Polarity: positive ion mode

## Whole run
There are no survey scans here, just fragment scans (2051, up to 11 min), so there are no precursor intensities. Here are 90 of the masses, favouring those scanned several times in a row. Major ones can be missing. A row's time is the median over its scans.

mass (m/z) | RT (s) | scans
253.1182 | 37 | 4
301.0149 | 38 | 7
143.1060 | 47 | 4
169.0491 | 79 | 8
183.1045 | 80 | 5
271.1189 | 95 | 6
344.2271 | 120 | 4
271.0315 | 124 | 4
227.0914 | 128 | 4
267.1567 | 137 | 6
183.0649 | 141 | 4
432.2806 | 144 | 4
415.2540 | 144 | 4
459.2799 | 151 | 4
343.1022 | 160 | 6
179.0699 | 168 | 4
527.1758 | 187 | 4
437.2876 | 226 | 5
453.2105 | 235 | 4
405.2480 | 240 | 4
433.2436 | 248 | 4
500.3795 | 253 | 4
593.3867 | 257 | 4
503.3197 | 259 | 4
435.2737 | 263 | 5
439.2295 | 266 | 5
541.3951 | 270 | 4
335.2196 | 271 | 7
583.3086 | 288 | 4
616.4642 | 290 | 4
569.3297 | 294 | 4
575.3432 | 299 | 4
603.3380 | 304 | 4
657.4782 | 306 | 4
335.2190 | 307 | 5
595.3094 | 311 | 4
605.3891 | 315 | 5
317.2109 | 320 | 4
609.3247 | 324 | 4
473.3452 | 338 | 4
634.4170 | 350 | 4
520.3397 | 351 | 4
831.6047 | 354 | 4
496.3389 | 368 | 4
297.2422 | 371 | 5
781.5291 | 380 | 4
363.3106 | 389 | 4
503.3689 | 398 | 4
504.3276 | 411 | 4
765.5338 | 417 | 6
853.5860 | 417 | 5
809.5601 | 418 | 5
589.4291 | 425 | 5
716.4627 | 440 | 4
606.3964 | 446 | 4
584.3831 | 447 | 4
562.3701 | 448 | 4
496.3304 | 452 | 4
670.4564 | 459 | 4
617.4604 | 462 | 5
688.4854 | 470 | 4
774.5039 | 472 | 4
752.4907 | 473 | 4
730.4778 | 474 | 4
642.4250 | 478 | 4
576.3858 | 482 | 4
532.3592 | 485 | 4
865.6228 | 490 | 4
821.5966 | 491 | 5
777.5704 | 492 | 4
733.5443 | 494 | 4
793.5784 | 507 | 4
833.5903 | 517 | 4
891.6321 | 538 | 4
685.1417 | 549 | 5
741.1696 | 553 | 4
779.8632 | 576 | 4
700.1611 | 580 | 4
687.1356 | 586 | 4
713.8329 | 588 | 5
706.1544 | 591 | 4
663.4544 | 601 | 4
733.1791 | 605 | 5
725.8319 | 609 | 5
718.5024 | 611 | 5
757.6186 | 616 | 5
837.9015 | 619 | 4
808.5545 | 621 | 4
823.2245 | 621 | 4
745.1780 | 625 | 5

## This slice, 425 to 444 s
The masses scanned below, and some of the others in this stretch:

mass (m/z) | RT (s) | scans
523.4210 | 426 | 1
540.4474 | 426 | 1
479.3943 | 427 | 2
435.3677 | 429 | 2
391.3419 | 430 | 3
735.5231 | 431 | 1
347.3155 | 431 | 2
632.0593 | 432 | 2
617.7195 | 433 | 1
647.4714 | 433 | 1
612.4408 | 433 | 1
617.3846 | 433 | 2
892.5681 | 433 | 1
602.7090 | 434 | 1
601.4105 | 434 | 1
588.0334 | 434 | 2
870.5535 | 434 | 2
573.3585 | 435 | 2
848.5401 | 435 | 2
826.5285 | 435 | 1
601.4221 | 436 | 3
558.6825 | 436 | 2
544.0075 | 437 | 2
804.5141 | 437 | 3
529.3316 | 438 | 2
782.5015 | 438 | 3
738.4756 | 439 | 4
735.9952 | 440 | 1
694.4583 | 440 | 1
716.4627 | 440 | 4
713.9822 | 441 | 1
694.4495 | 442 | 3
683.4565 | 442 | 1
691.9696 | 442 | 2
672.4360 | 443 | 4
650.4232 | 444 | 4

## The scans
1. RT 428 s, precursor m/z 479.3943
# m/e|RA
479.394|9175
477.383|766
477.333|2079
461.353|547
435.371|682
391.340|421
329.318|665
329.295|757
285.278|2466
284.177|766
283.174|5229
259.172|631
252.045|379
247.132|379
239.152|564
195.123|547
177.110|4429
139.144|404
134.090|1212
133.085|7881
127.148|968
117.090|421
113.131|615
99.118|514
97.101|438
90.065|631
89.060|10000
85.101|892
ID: C26H55O7+; most likely C26H54O7 as [M+H]+. No structure assigned. This scan alone may not settle the call. (p = 0.75).
Candidates for C26H54O7 [M+H]+, with the chance of each:
3,6,9,12,15,18-Hexaoxadotriacontan-1-ol, CCCCCCCCCCCCCCOCCOCCOCCOCCOCCOCCO, p=0.18
CCCCCCCCCCOCCOCCOCCOCCOCCOCCCCCCO, p=0.03
none of these, p=0.79
Fragment ions:
479.394 C26H55O7+ (precursor)
391.340 C22H47O5+ loss of C4H8O2
285.278 C18H37O2+
283.174 C12H27O7+
195.123 C8H19O5+
127.148 C9H19+
113.131 C8H17+
97.101 C7H13+
85.101 C6H13+

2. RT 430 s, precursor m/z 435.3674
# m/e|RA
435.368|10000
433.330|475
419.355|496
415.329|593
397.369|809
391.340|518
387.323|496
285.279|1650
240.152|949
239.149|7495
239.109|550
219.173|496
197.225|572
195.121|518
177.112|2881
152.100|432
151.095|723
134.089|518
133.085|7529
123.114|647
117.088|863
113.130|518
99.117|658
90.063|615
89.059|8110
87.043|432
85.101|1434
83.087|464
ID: C24H51O6+; most likely C24H50O6 as [M+H]+. No structure assigned. This scan alone may not settle the call. (p = 0.78).
Candidates for C24H50O6 [M+H]+, with the chance of each:
CCCCCCCCCCCCCCOCCOCCOCCOCCOCCO, p=0.34
CCCCCCCCOCCOCCOCCOCCOCCOCCCCCC, p=0.17
CCCCCCCCCCOCCOCCOCCOCCOCCOCCCC, p=0.05
CCCCCCCOCCOCCOCCOCCOCCOCCCCCCC, p=0.05
none of these, p=0.39
Fragment ions:
435.368 C24H51O6+ (precursor)
391.340 C22H47O5+ loss of C2H4O
285.279 C18H37O2+
239.149 C10H23O6+
99.117 C7H15+
87.043 C4H7O2+
85.101 C6H13+

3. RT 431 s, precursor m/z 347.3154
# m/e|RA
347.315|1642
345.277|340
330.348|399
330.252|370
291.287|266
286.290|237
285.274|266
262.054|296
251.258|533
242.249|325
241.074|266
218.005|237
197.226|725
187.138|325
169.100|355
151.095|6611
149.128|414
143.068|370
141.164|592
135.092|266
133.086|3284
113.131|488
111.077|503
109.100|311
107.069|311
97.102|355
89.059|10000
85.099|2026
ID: [M+H]+ of C20H42O4; probably 2-[2-(2-tetradecoxyethoxy)ethoxy]ethanol, CCCCCCCCCCCCCCOCCOCCOCCO or a near isomer. (p = 0.71). Likely class: Organooxygen compounds.
Fragment ions:
347.315 C20H43O4+ (precursor)
197.226 C14H29+
151.095 C6H15O4+
141.164 C10H21+

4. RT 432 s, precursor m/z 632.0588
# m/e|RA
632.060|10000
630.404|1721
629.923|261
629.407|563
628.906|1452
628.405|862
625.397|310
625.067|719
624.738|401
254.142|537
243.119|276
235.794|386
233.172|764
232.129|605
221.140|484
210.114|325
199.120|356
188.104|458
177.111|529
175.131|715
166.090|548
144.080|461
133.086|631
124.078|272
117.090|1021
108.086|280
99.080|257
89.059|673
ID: Small ions: 133.086 C6H13O3+, 99.080 C6H11O+.

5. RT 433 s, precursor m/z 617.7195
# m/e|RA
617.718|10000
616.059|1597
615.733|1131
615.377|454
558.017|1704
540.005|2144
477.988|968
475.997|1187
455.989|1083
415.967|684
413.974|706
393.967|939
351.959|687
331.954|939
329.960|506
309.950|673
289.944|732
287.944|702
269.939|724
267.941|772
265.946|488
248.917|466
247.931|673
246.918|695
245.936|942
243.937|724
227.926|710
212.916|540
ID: Likely inorganic or metal-containing ion. (p = 0.80)

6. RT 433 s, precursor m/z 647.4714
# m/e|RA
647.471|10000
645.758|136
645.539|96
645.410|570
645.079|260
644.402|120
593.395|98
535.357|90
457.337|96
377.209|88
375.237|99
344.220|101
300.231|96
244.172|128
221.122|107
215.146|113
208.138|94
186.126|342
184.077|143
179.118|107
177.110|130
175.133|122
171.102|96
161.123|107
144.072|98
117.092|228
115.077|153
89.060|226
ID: Small ions: 171.102 C9H15O3+, 89.060 C4H9O2+.

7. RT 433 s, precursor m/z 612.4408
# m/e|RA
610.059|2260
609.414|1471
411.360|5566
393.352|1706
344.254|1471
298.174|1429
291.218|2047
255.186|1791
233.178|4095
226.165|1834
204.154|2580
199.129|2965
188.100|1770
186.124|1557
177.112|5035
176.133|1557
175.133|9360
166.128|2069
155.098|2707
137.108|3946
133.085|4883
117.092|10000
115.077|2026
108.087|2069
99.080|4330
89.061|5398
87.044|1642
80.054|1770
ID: Small ions: 117.092 C6H13O2+, 87.044 C4H7O2+.

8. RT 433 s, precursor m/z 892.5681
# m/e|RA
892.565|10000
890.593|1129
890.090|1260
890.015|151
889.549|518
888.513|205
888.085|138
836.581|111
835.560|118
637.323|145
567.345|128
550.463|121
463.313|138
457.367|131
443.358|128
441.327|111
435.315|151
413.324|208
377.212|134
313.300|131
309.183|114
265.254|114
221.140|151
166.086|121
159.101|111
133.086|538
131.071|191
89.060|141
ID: Small ions: 159.101 C8H15O3+, 133.086 C6H13O3+, 131.071 C6H11O3+, 89.060 C4H9O2+.

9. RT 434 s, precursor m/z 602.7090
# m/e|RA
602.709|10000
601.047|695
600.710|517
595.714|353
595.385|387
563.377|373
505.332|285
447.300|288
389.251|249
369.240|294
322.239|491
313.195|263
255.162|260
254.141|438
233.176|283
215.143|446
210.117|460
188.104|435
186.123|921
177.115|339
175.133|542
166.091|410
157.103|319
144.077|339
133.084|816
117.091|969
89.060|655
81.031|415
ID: Small ions: 144.077 C5H10N3O2+, 117.091 C6H13O2+, 89.060 C4H9O2+.

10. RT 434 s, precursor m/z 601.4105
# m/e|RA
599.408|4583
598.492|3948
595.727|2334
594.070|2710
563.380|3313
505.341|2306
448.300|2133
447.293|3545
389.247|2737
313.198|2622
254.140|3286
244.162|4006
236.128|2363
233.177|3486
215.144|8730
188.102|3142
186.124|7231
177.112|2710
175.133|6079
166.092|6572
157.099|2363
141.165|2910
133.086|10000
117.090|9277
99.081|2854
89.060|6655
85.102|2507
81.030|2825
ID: Small ions: 133.086 C6H13O3+, 99.081 C6H11O+, 89.060 C4H9O2+.

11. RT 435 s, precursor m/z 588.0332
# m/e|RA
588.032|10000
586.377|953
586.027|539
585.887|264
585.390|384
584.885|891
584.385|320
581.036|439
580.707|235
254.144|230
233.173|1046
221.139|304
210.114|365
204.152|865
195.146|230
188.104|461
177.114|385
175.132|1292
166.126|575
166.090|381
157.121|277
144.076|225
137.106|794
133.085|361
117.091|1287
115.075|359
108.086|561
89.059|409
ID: Small ions: 144.076 C5H10N3O2+, 137.106 C8H13N2+, 117.091 C6H13O2+, 115.075 C6H11O2+, 89.059 C4H9O2+.

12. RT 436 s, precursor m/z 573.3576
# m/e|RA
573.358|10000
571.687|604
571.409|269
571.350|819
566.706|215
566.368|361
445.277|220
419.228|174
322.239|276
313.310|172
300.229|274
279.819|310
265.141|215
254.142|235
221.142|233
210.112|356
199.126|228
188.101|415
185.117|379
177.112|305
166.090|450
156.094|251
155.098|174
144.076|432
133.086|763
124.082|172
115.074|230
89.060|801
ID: Small ions: 144.076 C5H10N3O2+, 133.086 C6H13O3+, 89.060 C4H9O2+.

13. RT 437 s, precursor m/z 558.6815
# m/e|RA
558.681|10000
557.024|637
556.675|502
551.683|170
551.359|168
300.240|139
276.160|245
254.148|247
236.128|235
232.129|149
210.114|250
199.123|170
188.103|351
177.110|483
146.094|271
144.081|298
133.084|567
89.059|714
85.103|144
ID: Small ions: 144.081 C10H10N+, 89.059 C4H9O2+.

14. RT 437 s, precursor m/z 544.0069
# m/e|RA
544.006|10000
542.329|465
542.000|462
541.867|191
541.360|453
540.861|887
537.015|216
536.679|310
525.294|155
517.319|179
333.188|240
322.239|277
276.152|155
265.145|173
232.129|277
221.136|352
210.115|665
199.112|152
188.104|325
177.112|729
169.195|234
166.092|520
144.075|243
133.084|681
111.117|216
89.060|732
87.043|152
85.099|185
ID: Small ions: 169.195 C12H25+, 111.117 C8H15+, 89.060 C4H9O2+.

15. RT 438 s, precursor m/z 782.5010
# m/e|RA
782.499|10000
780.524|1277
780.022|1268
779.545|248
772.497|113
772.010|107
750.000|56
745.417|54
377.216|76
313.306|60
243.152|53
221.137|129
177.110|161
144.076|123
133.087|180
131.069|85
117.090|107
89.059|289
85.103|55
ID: Small ions: 144.076 C5H10N3O2+, 89.059 C4H9O2+.

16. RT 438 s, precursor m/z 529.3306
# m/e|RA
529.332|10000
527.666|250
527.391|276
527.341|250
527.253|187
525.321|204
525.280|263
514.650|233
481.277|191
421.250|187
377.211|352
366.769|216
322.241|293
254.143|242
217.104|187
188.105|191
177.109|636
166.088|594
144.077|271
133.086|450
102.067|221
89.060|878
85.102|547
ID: Small ions: 144.077 C5H10N3O2+, 133.086 C6H13O3+, 89.060 C4H9O2+.

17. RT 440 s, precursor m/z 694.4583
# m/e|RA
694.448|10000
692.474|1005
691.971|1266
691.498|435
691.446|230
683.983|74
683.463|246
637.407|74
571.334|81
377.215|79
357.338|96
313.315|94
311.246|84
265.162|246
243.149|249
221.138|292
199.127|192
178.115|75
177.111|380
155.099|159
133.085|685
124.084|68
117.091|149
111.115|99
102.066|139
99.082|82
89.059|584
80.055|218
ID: Small ions: 117.091 C6H13O2+, 89.059 C4H9O2+.

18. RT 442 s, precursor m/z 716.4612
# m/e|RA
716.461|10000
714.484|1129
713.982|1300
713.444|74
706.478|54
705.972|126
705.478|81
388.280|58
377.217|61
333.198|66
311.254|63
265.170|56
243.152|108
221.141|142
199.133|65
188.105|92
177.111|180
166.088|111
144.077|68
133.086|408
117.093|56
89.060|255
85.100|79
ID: Tentative composition C34H70NO12S+. This scan alone may not settle the call.

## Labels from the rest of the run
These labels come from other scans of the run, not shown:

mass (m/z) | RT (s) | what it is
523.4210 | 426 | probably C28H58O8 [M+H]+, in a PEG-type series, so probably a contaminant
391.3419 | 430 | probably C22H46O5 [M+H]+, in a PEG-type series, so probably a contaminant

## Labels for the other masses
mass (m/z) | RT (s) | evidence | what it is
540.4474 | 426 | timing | probably [M+NH4]+ of the molecule that gives 523.4210 (C28H58O8), in a PEG-type series, so probably a contaminant
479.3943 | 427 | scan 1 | probably C26H54O7 [M+H]+, in a PEG-type series, so probably a contaminant
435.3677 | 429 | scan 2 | probably C24H50O6 [M+H]+, in a PEG-type series, so probably a contaminant
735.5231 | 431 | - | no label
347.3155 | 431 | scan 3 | likely 2-[2-(2-tetradecoxyethoxy)ethoxy]ethanol or an isomer, C20H42O4 [M+H]+, usually a lab contaminant
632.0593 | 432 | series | likely an ethoxylated polymer, in a series with steps of C2H4O
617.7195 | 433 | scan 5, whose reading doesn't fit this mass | no label
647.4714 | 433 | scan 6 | no label
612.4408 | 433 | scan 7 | no label
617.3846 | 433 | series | likely an ethoxylated polymer, in a series with steps of C2H4O
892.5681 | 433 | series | likely an ethoxylated polymer, in a series with steps of C2H4O
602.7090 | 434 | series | likely an ethoxylated polymer, in a series with steps of C2H4O
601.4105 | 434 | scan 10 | no label
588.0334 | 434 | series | likely an ethoxylated polymer, in a series with steps of C2H4O
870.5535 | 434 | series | likely an ethoxylated polymer, in a series with steps of C2H4O
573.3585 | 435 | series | likely an ethoxylated polymer, in a series with steps of C2H4O
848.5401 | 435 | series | likely an ethoxylated polymer, in a series with steps of C2H4O
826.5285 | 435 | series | likely an ethoxylated polymer, in a series with steps of C2H4O
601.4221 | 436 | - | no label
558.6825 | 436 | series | likely an ethoxylated polymer, in a series with steps of C2H4O
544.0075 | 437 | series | likely an ethoxylated polymer, in a series with steps of C2H4O
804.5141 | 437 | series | likely an ethoxylated polymer, in a series with steps of C2H4O
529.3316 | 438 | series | likely an ethoxylated polymer, in a series with steps of C2H4O
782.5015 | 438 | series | likely an ethoxylated polymer, in a series with steps of C2H4O
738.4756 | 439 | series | likely an ethoxylated polymer, in a series with steps of C2H4O
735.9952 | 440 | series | likely an ethoxylated polymer, in a series with steps of C2H4O
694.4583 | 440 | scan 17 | no label
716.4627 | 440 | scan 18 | tentatively C34H70NO12S+, in a PEG-type series, so probably a contaminant
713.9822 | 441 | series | likely an ethoxylated polymer, in a series with steps of C2H4O
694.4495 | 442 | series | likely an ethoxylated polymer, in a series with steps of C2H4O
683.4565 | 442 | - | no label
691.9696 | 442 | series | likely an ethoxylated polymer, in a series with steps of C2H4O
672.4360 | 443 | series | likely an ethoxylated polymer, in a series with steps of C2H4O
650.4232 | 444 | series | likely an ethoxylated polymer, in a series with steps of C2H4O

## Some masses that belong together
- At 426 s, 2 masses probably come from one molecule, C28H58O8, in a PEG-type series, so probably a contaminant: 523.4210 [M+H]+ and 540.4474 [M+NH4]+.